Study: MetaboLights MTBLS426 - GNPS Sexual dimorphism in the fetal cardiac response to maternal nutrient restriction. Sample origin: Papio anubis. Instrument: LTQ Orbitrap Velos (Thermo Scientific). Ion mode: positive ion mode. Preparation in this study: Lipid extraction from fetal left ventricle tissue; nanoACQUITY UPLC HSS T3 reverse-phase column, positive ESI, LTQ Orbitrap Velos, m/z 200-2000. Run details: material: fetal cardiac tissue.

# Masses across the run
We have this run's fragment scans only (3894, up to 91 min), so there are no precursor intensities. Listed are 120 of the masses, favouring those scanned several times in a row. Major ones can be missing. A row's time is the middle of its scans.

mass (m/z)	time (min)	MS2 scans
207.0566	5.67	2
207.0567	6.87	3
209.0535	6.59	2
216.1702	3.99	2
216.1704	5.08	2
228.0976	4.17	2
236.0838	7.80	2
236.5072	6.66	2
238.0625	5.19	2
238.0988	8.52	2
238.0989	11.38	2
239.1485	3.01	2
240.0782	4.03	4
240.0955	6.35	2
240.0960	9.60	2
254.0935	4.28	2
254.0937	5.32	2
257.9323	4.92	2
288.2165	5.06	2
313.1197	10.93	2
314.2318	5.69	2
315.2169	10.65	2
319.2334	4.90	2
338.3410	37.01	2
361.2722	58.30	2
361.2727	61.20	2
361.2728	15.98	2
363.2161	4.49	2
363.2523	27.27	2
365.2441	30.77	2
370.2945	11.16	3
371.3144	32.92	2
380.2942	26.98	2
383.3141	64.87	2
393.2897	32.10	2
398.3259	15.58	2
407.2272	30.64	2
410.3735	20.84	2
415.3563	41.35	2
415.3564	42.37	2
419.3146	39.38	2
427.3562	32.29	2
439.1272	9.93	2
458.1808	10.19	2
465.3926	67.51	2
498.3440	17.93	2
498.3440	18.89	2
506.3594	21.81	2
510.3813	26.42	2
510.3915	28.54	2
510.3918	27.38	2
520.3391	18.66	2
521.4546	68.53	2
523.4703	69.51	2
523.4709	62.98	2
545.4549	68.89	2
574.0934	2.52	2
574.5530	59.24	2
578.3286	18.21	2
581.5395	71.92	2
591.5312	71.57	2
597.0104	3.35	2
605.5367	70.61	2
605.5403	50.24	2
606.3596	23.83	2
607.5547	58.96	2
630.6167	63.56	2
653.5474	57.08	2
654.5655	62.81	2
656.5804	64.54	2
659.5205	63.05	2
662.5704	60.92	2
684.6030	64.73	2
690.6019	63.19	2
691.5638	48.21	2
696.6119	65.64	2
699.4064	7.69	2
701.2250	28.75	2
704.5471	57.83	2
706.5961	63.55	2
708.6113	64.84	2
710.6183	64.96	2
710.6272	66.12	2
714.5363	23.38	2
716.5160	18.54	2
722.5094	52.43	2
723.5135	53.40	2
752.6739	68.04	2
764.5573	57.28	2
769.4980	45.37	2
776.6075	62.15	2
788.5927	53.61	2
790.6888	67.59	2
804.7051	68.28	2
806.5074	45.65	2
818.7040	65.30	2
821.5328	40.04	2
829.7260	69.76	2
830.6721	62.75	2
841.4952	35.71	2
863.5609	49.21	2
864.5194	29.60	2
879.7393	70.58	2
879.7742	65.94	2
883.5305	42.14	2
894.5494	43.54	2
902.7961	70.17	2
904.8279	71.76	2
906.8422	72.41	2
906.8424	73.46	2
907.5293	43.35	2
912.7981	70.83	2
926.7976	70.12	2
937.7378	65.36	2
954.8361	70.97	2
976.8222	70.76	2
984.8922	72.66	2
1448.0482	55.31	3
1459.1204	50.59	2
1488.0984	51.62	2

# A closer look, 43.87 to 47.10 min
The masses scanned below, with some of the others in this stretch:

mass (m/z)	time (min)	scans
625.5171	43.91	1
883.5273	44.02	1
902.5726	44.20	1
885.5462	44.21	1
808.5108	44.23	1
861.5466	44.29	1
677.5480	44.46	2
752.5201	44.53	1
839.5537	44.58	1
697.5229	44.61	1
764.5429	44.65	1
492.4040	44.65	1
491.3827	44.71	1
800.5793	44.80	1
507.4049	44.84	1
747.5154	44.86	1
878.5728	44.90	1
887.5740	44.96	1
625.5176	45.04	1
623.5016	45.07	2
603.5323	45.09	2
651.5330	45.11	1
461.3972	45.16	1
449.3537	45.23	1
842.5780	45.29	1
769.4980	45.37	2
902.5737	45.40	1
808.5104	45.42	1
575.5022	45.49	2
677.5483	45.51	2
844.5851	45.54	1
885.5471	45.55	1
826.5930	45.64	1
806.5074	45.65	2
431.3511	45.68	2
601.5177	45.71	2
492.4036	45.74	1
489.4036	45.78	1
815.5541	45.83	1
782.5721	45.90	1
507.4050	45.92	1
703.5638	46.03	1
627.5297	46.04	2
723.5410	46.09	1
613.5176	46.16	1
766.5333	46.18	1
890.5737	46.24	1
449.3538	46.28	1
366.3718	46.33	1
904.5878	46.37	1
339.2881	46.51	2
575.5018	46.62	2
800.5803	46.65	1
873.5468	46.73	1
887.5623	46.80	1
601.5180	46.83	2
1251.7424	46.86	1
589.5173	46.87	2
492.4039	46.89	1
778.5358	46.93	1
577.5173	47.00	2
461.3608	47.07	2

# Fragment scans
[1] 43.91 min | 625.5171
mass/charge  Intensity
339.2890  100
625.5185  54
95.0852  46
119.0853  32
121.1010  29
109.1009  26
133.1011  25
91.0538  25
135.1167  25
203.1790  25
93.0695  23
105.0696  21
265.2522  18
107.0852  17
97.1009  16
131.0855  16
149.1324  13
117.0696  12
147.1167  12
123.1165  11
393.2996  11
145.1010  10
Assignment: Ion C41H69O4+, likely [M+H-H2O]+ of C41H70O5; structure open. (p = 0.98). Likely class: Glycerolipids.
Annotated peaks:
625.5185: C41H69O4+ (precursor)
393.2996: C24H41O4+
339.2890: C21H39O3+
265.2522: C18H33O+
203.1790: C15H23+
149.1324: C11H17+
147.1167: C11H15+
145.1010: C11H13+
135.1167: C10H15+
133.1011: C10H13+
131.0855: C10H11+
123.1165: C9H15+
121.1010: C9H13+
119.0853: C9H11+
117.0696: C9H9+
109.1009: C8H13+
107.0852: C8H11+
105.0696: C8H9+
97.1009: C7H13+
95.0852: C7H11+
93.0695: C7H9+
91.0538: C7H7+

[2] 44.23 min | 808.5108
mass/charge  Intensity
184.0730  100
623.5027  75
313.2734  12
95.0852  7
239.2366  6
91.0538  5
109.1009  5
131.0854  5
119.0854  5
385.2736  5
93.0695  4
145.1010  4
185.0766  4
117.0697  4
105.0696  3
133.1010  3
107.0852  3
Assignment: phosphatidylserine; PS 38:6; C44H74NO10P; [M+H]+.
Annotated peaks:
385.2736: C25H37O3+
313.2734: C19H37O3+
239.2366: C16H31O+
145.1010: C11H13+
131.0854: C10H11+
119.0854: C9H11+
109.1009: C8H13+
95.0852: C7H11+
93.0695: C7H9+
91.0538: C7H7+

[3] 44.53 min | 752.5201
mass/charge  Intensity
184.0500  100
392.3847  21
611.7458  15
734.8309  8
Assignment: Formula candidates: C40H76NNaO8P+ 0.13.

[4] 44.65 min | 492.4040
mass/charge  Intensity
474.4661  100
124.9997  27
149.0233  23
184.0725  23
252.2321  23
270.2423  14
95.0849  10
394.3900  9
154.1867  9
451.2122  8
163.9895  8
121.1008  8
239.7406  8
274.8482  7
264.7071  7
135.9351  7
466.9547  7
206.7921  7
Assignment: Tentative composition C30H54NO4+. This spectrum alone may not be enough to confirm it.

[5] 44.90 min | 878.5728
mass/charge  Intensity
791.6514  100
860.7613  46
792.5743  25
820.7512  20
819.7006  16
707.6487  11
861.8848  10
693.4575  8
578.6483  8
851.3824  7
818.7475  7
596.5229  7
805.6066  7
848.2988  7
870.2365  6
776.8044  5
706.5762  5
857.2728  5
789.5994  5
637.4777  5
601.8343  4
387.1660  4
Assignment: Tentative composition C45H85NO13P+. Much of the strong signal is not assigned to this ion.

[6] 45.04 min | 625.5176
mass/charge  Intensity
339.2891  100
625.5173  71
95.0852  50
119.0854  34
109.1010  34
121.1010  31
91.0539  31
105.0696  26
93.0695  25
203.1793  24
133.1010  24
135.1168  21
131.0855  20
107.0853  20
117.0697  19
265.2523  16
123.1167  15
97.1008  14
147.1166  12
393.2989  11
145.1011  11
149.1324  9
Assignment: Ion C41H69O4+, likely [M+H-H2O]+ of C41H70O5; structure open. (p = 0.98). Likely class: Glycerolipids.
Annotated peaks:
625.5173: C41H69O4+ (precursor)
393.2989: C24H41O4+
339.2891: C21H39O3+
265.2523: C18H33O+
203.1793: C15H23+
149.1324: C11H17+
147.1166: C11H15+
145.1011: C11H13+
135.1168: C10H15+
133.1010: C10H13+
131.0855: C10H11+
123.1167: C9H15+
121.1010: C9H13+
119.0854: C9H11+
117.0697: C9H9+
109.1010: C8H13+
107.0853: C8H11+
105.0696: C8H9+
97.1008: C7H13+
95.0852: C7H11+
93.0695: C7H9+
91.0539: C7H7+

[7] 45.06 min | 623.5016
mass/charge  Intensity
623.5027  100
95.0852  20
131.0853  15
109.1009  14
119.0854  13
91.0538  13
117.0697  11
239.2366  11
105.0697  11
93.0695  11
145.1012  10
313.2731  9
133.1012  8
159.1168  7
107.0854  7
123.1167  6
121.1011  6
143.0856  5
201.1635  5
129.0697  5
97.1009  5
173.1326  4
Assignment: Ion C41H67O4+, likely [M+H-H2O]+ of C41H68O5; structure open. (p = 0.96).
Annotated peaks:
623.5027: C41H67O4+ (precursor)
313.2731: C19H37O3+
239.2366: C16H31O+
201.1635: C15H21+
173.1326: C13H17+
159.1168: C12H15+
145.1012: C11H13+
143.0856: C11H11+
133.1012: C10H13+
131.0853: C10H11+
129.0697: C10H9+
123.1167: C9H15+
121.1011: C9H13+
119.0854: C9H11+
117.0697: C9H9+
109.1009: C8H13+
107.0854: C8H11+
105.0697: C8H9+
97.1009: C7H13+
95.0852: C7H11+
93.0695: C7H9+
91.0538: C7H7+

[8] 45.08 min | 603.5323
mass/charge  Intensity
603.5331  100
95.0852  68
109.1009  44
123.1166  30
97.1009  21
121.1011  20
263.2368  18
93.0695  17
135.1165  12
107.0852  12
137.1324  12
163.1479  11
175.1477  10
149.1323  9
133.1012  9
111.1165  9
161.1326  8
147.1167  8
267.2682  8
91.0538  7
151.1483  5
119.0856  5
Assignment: Ion C39H71O4+, likely [M+H-H2O]+ of C39H72O5; structure open. (p = 0.91). Likely class: Glycerolipids.
Annotated peaks:
603.5331: C39H71O4+ (precursor)
267.2682: C18H35O+
263.2368: C18H31O+
175.1477: C13H19+
163.1479: C12H19+
161.1326: C12H17+
151.1483: C11H19+
149.1323: C11H17+
147.1167: C11H15+
137.1324: C10H17+
135.1165: C10H15+
133.1012: C10H13+
123.1166: C9H15+
121.1011: C9H13+
119.0856: C9H11+
111.1165: C8H15+
109.1009: C8H13+
107.0852: C8H11+
97.1009: C7H13+
95.0852: C7H11+
93.0695: C7H9+
91.0538: C7H7+

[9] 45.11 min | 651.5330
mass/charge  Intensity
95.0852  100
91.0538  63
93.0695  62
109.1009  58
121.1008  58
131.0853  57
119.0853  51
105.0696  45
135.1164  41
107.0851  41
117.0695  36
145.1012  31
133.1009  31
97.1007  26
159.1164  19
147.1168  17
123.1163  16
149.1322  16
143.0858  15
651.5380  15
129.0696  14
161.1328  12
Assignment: Ion C43H71O4+, likely [M+H-H2O]+ of C43H72O5; structure open. (p = 0.93). Likely class: Glycerolipids.
Annotated peaks:
651.5380: C43H71O4+ (precursor)
161.1328: C12H17+
159.1164: C12H15+
149.1322: C11H17+
147.1168: C11H15+
145.1012: C11H13+
143.0858: C11H11+
135.1164: C10H15+
133.1009: C10H13+
131.0853: C10H11+
129.0696: C10H9+
123.1163: C9H15+
121.1008: C9H13+
119.0853: C9H11+
117.0695: C9H9+
109.1009: C8H13+
107.0851: C8H11+
105.0696: C8H9+
97.1007: C7H13+
95.0852: C7H11+
93.0695: C7H9+
91.0538: C7H7+

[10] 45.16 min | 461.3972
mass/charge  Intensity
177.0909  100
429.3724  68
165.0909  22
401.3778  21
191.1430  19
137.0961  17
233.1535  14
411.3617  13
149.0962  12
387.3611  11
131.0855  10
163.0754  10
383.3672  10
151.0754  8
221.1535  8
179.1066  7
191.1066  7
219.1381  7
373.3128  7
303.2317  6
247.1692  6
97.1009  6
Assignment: Ion C30H53O3+, likely [M+H]+ of C30H52O3; structure open. (p = 0.93). Likely class: Prenol lipids.
Annotated peaks:
429.3724: C29H49O2+ (loss of CH4O)
411.3617: C29H47O+
401.3778: C28H49O+ (loss of C2H4O2)
387.3611: C27H47O+ (loss of C3H6O2)
383.3672: C28H47+ (loss of C2H6O3)
303.2317: C20H31O2+ (loss of C10H22O)
247.1692: C16H23O2+
233.1535: C15H21O2+
221.1535: C14H21O2+
219.1381: C14H19O2+
191.1430: C13H19O+
191.1066: C12H15O2+
179.1066: C11H15O2+
177.0909: C11H13O2+
165.0909: C10H13O2+
163.0754: C10H11O2+
151.0754: C9H11O2+
149.0962: C10H13O+
137.0961: C9H13O+
131.0855: C10H11+
97.1009: C7H13+
Possible structures for C30H52O3 [M+H]+ (probability):
COC12OC(C)(CCCC(C)CCCC(C)CCCC(C)C)CCC1=C(C)C(=O)C(C)=C2C: 14%
COC(C)(CCCC(C)CCCC(C)CCCC(C)C)CCC1=C(C)C(=O)C(C)=C(C)C1=O: 8%
C=C1C(C)=C(C)C2(C(C)=O)OC(C)(CCCC(C)CCCC(C)CCCC(C)C)CCC12O: 3%
COCc1c(C)c2c(c(C)c1O)CCC(C)(CCCC(C)CCCC(C)CCCC(C)C)O2: 3%
none of these: 72%

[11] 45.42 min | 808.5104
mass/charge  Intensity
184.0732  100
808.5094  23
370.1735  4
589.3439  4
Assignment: Lipid PS 38:6 (C44H74NO10P, [M+H]+); chains and positions are not fixed. (p = 0.93).
Annotated peaks:
808.5094: C44H75NO10P+ (precursor)
184.0732: C5H15NO4P+

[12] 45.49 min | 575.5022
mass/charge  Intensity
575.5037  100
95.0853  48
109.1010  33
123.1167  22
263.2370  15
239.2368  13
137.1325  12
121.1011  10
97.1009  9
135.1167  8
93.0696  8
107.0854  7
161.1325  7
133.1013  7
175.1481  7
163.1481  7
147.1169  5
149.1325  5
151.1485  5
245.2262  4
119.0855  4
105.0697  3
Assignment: Ion formula C37H67O4+; adduct and structure open. (p = 0.99). Likely class: Glycerolipids.
Annotated peaks:
575.5037: C37H67O4+ (precursor)
263.2370: C18H31O+
245.2262: C18H29+
239.2368: C16H31O+
175.1481: C13H19+
163.1481: C12H19+
161.1325: C12H17+
151.1485: C11H19+
149.1325: C11H17+
147.1169: C11H15+
137.1325: C10H17+
135.1167: C10H15+
133.1013: C10H13+
123.1167: C9H15+
121.1011: C9H13+
119.0855: C9H11+
109.1010: C8H13+
107.0854: C8H11+
105.0697: C8H9+
97.1009: C7H13+
95.0853: C7H11+
93.0696: C7H9+

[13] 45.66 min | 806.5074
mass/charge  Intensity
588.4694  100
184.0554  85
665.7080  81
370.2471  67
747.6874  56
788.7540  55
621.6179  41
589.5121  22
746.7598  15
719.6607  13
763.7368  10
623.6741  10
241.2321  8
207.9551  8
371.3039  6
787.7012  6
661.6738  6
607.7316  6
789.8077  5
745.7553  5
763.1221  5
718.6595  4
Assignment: Tentative composition C48H69N3NaO6+. This scan alone may not settle the call.

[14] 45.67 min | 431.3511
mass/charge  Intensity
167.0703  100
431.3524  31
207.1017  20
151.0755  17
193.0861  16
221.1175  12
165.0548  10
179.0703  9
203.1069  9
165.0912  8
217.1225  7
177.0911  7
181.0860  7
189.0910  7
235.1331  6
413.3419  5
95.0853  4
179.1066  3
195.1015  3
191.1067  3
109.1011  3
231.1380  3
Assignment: Ion formula C28H47O3+; adduct and structure open. (p = 0.99).
Annotated peaks:
431.3524: C28H47O3+ (precursor)
413.3419: C28H45O2+ (loss of H2O)
235.1331: C14H19O3+ (loss of C14H28)
221.1175: C13H17O3+
217.1225: C14H17O2+
207.1017: C12H15O3+
203.1069: C13H15O2+
193.0861: C11H13O3+
189.0910: C12H13O2+
181.0860: C10H13O3+
179.0703: C10H11O3+
177.0911: C11H13O2+
167.0703: C9H11O3+
165.0912: C10H13O2+
165.0548: C9H9O3+
151.0755: C9H11O2+

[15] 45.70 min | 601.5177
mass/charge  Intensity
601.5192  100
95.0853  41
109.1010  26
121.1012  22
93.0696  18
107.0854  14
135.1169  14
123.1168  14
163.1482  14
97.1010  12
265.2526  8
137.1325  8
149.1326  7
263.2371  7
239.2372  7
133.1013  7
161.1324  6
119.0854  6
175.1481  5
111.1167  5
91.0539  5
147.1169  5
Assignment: Ion C39H69O4+, likely [M+H-H2O]+ of C39H70O5; structure open. (p = 0.96). Likely class: Glycerolipids.
Annotated peaks:
601.5192: C39H69O4+ (precursor)
265.2526: C18H33O+
263.2371: C18H31O+
239.2372: C16H31O+
175.1481: C13H19+
163.1482: C12H19+
161.1324: C12H17+
149.1326: C11H17+
147.1169: C11H15+
137.1325: C10H17+
135.1169: C10H15+
133.1013: C10H13+
123.1168: C9H15+
121.1012: C9H13+
119.0854: C9H11+
111.1167: C8H15+
109.1010: C8H13+
107.0854: C8H11+
97.1010: C7H13+
95.0853: C7H11+
93.0696: C7H9+
91.0539: C7H7+

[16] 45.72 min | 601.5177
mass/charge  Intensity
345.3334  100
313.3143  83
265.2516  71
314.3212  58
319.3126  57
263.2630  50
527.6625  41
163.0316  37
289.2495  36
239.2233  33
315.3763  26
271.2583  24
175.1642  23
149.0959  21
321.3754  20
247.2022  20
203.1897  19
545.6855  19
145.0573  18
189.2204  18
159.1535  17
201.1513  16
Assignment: Tentative composition C39H69O4+. Much of the strong signal is not assigned to this ion.

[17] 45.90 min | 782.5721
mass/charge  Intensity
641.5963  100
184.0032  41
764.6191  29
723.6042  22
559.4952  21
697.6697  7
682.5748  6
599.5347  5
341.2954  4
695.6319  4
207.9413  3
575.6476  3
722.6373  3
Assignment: Tentative composition C44H81NO8P+. This scan alone may not settle the call.

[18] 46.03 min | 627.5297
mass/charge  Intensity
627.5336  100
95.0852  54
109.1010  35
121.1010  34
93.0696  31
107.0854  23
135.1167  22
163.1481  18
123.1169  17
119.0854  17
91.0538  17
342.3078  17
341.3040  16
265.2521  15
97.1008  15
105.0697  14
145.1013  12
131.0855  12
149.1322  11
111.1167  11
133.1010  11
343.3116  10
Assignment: Ion C41H71O4+, likely [M+H-H2O]+ of C41H72O5; structure open. (p = 0.97). Likely class: Glycerolipids.
Annotated peaks:
627.5336: C41H71O4+ (precursor)
341.3040: C21H41O3+
265.2521: C18H33O+
163.1481: C12H19+
149.1322: C11H17+
145.1013: C11H13+
135.1167: C10H15+
133.1010: C10H13+
131.0855: C10H11+
123.1169: C9H15+
121.1010: C9H13+
119.0854: C9H11+
111.1167: C8H15+
109.1010: C8H13+
107.0854: C8H11+
105.0697: C8H9+
97.1008: C7H13+
95.0852: C7H11+
93.0696: C7H9+
91.0538: C7H7+

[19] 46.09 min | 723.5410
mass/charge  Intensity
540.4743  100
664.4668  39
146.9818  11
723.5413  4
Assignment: Lipid SM 34:2;O2 (C39H77N2O6P, [M+Na]+); chains and positions are not fixed. (p = 0.99).
Annotated peaks:
723.5413: C39H77N2NaO6P+ (precursor)
664.4668: C36H68NNaO6P+ (loss of C3H9N)
146.9818: C2H5NaO4P+

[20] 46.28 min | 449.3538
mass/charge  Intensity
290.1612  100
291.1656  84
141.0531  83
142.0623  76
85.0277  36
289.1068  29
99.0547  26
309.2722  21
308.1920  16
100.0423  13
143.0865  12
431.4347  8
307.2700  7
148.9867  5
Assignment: Fragments with one fitting formula: 99.0547 C4H7N2O+, 85.0277 C4H5O2+.

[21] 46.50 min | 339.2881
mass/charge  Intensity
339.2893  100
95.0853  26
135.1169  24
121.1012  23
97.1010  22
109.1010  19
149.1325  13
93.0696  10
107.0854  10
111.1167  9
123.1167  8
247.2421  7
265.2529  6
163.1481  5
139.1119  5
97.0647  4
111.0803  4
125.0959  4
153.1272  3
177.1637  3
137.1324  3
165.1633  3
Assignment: Ion formula C21H39O3+; adduct and structure open. (p = 1.00).
Annotated peaks:
339.2893: C21H39O3+ (precursor)
265.2529: C18H33O+ (loss of C3H6O2)
247.2421: C18H31+ (loss of C3H8O3)
177.1637: C13H21+ (loss of C8H18O3)
165.1633: C12H21+ (loss of C9H18O3)
163.1481: C12H19+ (loss of C9H20O3)
153.1272: C10H17O+ (loss of C11H22O2)
149.1325: C11H17+ (loss of C10H22O3)
139.1119: C9H15O+
137.1324: C10H17+
135.1169: C10H15+
125.0959: C8H13O+
123.1167: C9H15+
121.1012: C9H13+
111.1167: C8H15+
111.0803: C7H11O+
109.1010: C8H13+
107.0854: C8H11+
97.1010: C7H13+
97.0647: C6H9O+
95.0853: C7H11+
93.0696: C7H9+

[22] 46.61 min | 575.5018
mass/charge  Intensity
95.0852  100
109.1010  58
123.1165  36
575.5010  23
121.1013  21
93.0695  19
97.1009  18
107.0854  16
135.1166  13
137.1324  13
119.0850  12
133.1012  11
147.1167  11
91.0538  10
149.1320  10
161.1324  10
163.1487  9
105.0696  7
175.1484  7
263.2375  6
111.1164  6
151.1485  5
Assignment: Ion formula C37H67O4+; adduct and structure open. (p = 0.99). Likely class: Glycerolipids.
Annotated peaks:
575.5010: C37H67O4+ (precursor)
263.2375: C18H31O+
175.1484: C13H19+
163.1487: C12H19+
161.1324: C12H17+
151.1485: C11H19+
149.1320: C11H17+
147.1167: C11H15+
137.1324: C10H17+
135.1166: C10H15+
133.1012: C10H13+
123.1165: C9H15+
121.1013: C9H13+
119.0850: C9H11+
111.1164: C8H15+
109.1010: C8H13+
107.0854: C8H11+
105.0696: C8H9+
97.1009: C7H13+
95.0852: C7H11+
93.0695: C7H9+
91.0538: C7H7+

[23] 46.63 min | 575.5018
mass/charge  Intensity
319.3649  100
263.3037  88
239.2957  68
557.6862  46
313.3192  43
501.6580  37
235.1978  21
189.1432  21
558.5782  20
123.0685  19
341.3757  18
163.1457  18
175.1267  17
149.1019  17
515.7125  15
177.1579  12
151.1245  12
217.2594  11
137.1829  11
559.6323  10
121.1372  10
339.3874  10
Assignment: Ion formula C37H67O4+; adduct and structure open. This scan alone may not settle the call. Much of the strong signal is not assigned to this ion.

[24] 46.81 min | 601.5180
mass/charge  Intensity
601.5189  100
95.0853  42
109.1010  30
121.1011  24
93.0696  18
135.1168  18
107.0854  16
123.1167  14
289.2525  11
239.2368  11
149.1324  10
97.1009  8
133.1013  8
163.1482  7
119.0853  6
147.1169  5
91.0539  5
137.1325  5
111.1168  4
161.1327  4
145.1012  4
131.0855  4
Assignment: Ion C39H69O4+, likely [M+H-H2O]+ of C39H70O5; structure open. (p = 0.96).
Annotated peaks:
601.5189: C39H69O4+ (precursor)
289.2525: C20H33O+
239.2368: C16H31O+
163.1482: C12H19+
161.1327: C12H17+
149.1324: C11H17+
147.1169: C11H15+
145.1012: C11H13+
137.1325: C10H17+
135.1168: C10H15+
133.1013: C10H13+
131.0855: C10H11+
123.1167: C9H15+
121.1011: C9H13+
119.0853: C9H11+
111.1168: C8H15+
109.1010: C8H13+
107.0854: C8H11+
97.1009: C7H13+
95.0853: C7H11+
93.0696: C7H9+
91.0539: C7H7+

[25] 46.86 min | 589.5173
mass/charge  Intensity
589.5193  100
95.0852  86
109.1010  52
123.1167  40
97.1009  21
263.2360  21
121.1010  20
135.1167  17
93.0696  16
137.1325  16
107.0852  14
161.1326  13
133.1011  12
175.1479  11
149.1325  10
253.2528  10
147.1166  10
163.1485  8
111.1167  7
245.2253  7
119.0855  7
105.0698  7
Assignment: Ion formula C38H69O4+; adduct and structure open. (p = 1.00). Likely class: Glycerolipids.
Annotated peaks:
589.5193: C38H69O4+ (precursor)
263.2360: C18H31O+
253.2528: C17H33O+
245.2253: C18H29+
175.1479: C13H19+
163.1485: C12H19+
161.1326: C12H17+
149.1325: C11H17+
147.1166: C11H15+
137.1325: C10H17+
135.1167: C10H15+
133.1011: C10H13+
123.1167: C9H15+
121.1010: C9H13+
119.0855: C9H11+
111.1167: C8H15+
109.1010: C8H13+
107.0852: C8H11+
105.0698: C8H9+
97.1009: C7H13+
95.0852: C7H11+
93.0696: C7H9+

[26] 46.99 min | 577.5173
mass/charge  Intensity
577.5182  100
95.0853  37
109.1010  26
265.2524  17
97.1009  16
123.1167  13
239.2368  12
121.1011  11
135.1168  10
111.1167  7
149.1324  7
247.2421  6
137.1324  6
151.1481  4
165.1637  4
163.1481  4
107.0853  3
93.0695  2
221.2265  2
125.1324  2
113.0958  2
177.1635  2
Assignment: Ion formula C37H69O4+; adduct and structure open. (p = 1.00). Likely class: Glycerolipids.
Annotated peaks:
577.5182: C37H69O4+ (precursor)
265.2524: C18H33O+
247.2421: C18H31+
239.2368: C16H31O+
221.2265: C16H29+
177.1635: C13H21+
165.1637: C12H21+
163.1481: C12H19+
151.1481: C11H19+
149.1324: C11H17+
137.1324: C10H17+
135.1168: C10H15+
125.1324: C9H17+
123.1167: C9H15+
121.1011: C9H13+
113.0958: C7H13O+
111.1167: C8H15+
109.1010: C8H13+
107.0853: C8H11+
97.1009: C7H13+
95.0853: C7H11+
93.0695: C7H9+

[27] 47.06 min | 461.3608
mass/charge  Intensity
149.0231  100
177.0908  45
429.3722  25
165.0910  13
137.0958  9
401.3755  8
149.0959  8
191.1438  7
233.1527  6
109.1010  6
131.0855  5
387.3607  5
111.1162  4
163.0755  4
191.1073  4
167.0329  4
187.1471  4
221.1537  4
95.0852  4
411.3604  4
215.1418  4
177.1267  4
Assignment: Tentative composition C29H49O4+. (p = 0.83).
Annotated peaks:
387.3607: C27H47O+ (loss of C2H2O3)
233.1527: C15H21O2+
191.1438: C13H19O+
191.1073: C12H15O2+
177.0908: C11H13O2+
165.0910: C10H13O2+
163.0755: C10H11O2+
149.0959: C10H13O+
149.0231: C8H5O3+
137.0958: C9H13O+
131.0855: C10H11+
111.1162: C8H15+
109.1010: C8H13+

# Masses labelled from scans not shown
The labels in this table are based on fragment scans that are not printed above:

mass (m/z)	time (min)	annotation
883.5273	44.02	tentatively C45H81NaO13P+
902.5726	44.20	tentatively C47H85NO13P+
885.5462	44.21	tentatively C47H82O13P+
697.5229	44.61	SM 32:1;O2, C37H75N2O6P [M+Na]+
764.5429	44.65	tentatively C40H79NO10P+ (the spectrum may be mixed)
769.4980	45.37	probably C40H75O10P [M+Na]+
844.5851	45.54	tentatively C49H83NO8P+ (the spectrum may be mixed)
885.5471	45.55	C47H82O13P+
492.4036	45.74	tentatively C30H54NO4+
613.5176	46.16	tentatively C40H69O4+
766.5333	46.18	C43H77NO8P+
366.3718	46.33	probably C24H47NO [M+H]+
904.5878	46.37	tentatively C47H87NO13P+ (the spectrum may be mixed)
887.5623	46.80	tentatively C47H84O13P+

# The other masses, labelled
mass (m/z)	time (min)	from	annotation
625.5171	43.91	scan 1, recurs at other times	probably C41H70O5 [M+H-H2O]+ (perhaps background, or a peak's tail)
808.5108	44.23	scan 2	PS 38:6, C44H74NO10P [M+H]+
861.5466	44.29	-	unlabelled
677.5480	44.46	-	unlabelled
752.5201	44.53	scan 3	unlabelled
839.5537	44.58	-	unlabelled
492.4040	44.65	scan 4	tentatively C30H54NO4+
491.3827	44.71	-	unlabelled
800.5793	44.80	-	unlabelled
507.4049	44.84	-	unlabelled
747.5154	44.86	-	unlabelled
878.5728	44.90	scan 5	tentatively C45H85NO13P+ (the spectrum may be mixed)
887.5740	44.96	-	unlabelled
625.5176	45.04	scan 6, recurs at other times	probably C41H70O5 [M+H-H2O]+ (perhaps background, or a peak's tail)
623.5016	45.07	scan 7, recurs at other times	probably C41H68O5 [M+H-H2O]+ (perhaps background, or a peak's tail)
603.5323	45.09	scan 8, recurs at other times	probably C39H72O5 [M+H-H2O]+ (perhaps background, or a peak's tail)
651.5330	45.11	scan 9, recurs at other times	probably C43H72O5 [M+H-H2O]+ (perhaps background, or a peak's tail)
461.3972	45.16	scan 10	probably C30H52O3 [M+H]+
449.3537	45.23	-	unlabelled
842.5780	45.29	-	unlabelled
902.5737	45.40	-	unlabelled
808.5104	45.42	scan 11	PS 38:6, C44H74NO10P [M+H]+
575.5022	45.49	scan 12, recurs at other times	C37H67O4+ (perhaps background, or a peak's tail)
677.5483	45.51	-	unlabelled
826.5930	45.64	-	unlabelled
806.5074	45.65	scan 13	tentatively C48H69N3NaO6+
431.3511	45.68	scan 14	C28H47O3+
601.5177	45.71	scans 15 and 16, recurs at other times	probably C39H70O5 [M+H-H2O]+ (perhaps background, or a peak's tail)
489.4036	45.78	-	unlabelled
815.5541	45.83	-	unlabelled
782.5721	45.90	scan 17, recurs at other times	tentatively C44H81NO8P+ (perhaps background, or a peak's tail)
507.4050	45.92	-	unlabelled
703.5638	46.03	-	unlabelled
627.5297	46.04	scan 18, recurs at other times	probably C41H72O5 [M+H-H2O]+ (perhaps background, or a peak's tail)
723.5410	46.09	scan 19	SM 34:2;O2, C39H77N2O6P [M+Na]+
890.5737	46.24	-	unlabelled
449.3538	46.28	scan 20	unlabelled
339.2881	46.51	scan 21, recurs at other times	C21H39O3+ (perhaps background, or a peak's tail)
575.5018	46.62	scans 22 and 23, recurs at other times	C37H67O4+ (perhaps background, or a peak's tail)
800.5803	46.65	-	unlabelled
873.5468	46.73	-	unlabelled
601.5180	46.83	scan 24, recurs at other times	probably C39H70O5 [M+H-H2O]+ (perhaps background, or a peak's tail)
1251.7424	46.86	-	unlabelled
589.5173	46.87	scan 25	C38H69O4+
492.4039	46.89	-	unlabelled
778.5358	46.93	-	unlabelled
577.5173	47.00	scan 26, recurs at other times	C37H69O4+ (perhaps background, or a peak's tail)
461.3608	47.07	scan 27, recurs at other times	tentatively C29H49O4+ (perhaps background, or a peak's tail)